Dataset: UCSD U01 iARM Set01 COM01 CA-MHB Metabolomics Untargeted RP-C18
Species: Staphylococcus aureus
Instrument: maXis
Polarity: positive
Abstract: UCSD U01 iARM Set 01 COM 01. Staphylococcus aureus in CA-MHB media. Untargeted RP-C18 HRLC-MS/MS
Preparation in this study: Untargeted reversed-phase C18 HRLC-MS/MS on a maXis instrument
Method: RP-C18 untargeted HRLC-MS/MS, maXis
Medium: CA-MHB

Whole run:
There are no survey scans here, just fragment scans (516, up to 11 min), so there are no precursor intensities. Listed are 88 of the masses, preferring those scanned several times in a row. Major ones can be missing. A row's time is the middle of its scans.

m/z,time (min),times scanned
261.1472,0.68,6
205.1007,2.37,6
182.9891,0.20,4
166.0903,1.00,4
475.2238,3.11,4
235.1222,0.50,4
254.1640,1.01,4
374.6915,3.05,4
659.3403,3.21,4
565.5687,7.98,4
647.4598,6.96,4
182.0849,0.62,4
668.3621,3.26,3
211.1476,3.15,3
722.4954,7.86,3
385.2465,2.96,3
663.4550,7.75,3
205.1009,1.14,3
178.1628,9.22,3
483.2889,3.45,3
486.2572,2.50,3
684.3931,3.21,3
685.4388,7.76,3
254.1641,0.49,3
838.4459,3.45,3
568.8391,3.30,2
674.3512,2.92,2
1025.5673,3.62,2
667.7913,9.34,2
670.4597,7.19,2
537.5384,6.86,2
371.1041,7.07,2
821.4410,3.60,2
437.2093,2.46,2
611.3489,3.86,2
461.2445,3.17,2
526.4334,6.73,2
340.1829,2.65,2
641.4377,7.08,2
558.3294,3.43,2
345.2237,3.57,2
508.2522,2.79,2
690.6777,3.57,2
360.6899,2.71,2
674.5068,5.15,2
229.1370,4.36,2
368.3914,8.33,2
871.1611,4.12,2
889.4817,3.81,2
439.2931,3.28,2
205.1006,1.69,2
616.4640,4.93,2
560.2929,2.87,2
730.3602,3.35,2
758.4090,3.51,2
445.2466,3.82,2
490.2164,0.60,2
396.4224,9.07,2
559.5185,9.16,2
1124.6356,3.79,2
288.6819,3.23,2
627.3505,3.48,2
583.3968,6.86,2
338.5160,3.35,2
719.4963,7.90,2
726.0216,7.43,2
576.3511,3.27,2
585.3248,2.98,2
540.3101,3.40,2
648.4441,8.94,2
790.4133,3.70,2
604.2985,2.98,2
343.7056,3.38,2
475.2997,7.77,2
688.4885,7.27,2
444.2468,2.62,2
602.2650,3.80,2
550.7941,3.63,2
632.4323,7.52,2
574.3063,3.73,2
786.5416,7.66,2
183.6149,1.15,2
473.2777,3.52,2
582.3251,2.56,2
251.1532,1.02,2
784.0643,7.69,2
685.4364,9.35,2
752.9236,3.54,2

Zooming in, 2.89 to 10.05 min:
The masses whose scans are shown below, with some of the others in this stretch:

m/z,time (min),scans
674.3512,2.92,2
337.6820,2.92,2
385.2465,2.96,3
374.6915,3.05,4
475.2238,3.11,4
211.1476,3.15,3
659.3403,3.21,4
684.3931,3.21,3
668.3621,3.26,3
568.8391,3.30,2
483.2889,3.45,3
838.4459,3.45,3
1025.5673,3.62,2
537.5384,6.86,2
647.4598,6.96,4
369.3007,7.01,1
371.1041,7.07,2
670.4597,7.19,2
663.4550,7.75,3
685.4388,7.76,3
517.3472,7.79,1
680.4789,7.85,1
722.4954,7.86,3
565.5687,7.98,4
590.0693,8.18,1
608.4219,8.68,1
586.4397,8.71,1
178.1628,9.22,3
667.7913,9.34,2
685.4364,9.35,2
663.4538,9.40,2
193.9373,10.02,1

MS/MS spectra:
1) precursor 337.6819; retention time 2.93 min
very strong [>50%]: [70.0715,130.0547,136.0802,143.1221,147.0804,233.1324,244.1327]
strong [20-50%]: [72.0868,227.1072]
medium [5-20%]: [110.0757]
No annotation.

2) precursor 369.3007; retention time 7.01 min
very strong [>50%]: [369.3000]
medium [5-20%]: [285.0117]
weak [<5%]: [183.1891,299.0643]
Best ion formula, uncertain: C22H41O4+.

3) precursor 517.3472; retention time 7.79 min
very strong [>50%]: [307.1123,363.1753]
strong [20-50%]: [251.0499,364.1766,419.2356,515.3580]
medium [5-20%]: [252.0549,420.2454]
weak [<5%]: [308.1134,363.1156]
Likely formula C31H49O4P ([M+H]+, ion C31H50O4P+).

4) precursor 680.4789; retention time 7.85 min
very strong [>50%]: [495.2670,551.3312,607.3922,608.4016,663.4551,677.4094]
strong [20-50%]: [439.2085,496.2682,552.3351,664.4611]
[M+NH4]+ of C42H63O4P; probably Tris(2,4-di-tert-butylphenyl)phosphate, CC(C)(C)c1ccc(OP(=O)(Oc2ccc(C(C)(C)C)cc2C(C)(C)C)Oc2ccc(C(C)(C)C)cc2C(C)(C)C)c(C(C)(C)C)c1 or a near isomer. (p = 0.74).
Peak assignments: 663.4551: C42H64O4P+; 607.3922: C38H56O4P+; 551.3312: C34H48O4P+; 495.2670: C30H40O4P+
Structure candidates for C42H63O4P [M+NH4]+, most likely first: Tris(2,4-di-tert-butylphenyl)phosphate, CC(C)(C)c1ccc(OP(=O)(Oc2ccc(C(C)(C)C)cc2C(C)(C)C)Oc2ccc(C(C)(C)C)cc2C(C)(C)C)c(C(C)(C)C)c1 (0.37); not listed (0.63)

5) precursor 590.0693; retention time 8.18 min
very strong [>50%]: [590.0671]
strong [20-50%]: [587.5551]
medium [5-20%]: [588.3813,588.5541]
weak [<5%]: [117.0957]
Likely inorganic or metal-containing ion. (p = 0.80)

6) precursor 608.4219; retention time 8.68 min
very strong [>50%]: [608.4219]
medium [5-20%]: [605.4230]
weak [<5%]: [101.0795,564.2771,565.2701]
Best ion formula, uncertain: C36H60NNaO3P+. This ion alone may not settle the call.

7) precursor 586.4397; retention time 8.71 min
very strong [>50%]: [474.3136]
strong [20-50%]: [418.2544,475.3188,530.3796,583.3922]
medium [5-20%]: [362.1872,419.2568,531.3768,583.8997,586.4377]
Likely formula C36H60NO3P ([M+H]+, ion C36H61NO3P+). (p = 0.80). Class: Benzene and substituted derivatives.
Peak assignments: 586.4377: precursor; 530.3796: C32H53NO3P+; 474.3136: C28H45NO3P+; 362.1872: C20H29NO3P+
Structure candidates for C36H60NO3P [M+H]+, most likely first: CCCCN(CCCC)P(=O)(Oc1ccc(C(C)(C)C)cc1C(C)(C)C)Oc1ccc(C(C)(C)C)cc1C(C)(C)C (in silico) (0.11); CC(C)(C)c1cc(C(C)(C)C)c(OP(N)(=O)Oc2c(C(C)(C)C)cc(C(C)(C)C)cc2C(C)(C)C)c(C(C)(C)C)c1 (in silico) (0.03); not listed (0.86)

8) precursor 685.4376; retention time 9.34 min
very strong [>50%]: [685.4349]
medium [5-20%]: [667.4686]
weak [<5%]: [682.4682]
Composition C42H63NaO4P+; not identified further. This ion alone may not settle the call.

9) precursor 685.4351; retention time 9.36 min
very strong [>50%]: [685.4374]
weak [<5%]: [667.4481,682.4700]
Composition C42H63NaO4P+; not identified further. This ion alone may not settle the call.

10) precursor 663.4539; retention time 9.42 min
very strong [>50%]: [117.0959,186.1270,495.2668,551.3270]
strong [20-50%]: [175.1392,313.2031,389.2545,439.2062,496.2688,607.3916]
Tentatively Tris(2,4-di-tert-butylphenyl)phosphate, CC(C)(C)c1ccc(OP(=O)(Oc2ccc(C(C)(C)C)cc2C(C)(C)C)Oc2ccc(C(C)(C)C)cc2C(C)(C)C)c(C(C)(C)C)c1 or a related isomer (C42H63O4P, [M+H]+).

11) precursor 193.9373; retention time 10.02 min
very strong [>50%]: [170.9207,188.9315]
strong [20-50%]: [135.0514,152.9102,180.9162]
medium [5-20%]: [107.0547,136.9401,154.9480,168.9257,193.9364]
Likely inorganic or metal-containing ion. (p = 0.80)

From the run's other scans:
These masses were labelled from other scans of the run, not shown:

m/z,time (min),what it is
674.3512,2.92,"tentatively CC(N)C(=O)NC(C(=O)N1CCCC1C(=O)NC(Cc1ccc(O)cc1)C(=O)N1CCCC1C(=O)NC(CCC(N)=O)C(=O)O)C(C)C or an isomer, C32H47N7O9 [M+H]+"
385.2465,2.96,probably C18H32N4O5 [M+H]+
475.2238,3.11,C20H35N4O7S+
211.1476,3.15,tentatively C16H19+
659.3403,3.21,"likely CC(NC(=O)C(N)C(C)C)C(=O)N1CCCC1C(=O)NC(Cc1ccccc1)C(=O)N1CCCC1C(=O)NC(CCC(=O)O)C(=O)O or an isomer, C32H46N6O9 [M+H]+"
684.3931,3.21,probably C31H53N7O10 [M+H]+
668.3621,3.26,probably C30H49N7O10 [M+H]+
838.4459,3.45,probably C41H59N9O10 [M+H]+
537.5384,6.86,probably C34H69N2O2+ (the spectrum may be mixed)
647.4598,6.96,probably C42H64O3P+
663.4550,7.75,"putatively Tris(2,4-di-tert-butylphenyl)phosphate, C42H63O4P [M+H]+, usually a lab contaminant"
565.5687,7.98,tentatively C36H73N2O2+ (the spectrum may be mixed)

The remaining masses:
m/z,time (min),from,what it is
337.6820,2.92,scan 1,unknown
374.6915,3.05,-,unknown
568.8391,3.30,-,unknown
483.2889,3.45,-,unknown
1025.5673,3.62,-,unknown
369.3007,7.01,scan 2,tentatively C22H41O4+
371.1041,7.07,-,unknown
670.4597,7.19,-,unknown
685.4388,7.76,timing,"probably [M+Na]+ of the molecule that gives 663.4550 (putatively Tris(2,4-di-tert-butylphenyl)phosphate), usually a lab contaminant"
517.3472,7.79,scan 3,probably C31H49O4P [M+H]+
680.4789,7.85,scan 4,"likely Tris(2,4-di-tert-butylphenyl)phosphate or an isomer, C42H63O4P [M+NH4]+, usually a lab contaminant"
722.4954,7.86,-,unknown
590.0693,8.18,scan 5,probably an inorganic or metal-containing ion
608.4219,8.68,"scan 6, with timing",probably [M+Na]+ of the molecule that gives 586.4397 (C36H60NO3P)
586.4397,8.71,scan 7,probably C36H60NO3P [M+H]+
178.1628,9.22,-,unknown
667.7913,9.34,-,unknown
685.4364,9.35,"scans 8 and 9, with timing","probably [M+Na]+ of the molecule that gives 663.4538 (tentatively Tris(2,4-di-tert-butylphenyl)phosphate or an isomer), usually a lab contaminant"
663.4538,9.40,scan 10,"tentatively Tris(2,4-di-tert-butylphenyl)phosphate or an isomer, C42H63O4P [M+H]+, usually a lab contaminant"
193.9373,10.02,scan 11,probably an inorganic or metal-containing ion

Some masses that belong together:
- At 7.75 min, 2 masses probably come from one molecule, putatively Tris(2,4-di-tert-butylphenyl)phosphate (C42H63O4P), usually a lab contaminant: 663.4550 [M+H]+ and 685.4388 [M+Na]+.
- At 8.71 min, 2 masses probably come from one molecule, C36H60NO3P: 586.4397 [M+H]+ and 608.4219 [M+Na]+.
- At 9.40 min, 2 masses probably come from one molecule, tentatively Tris(2,4-di-tert-butylphenyl)phosphate or an isomer (C42H63O4P), usually a lab contaminant: 663.4538 [M+H]+ and 685.4364 [M+Na]+.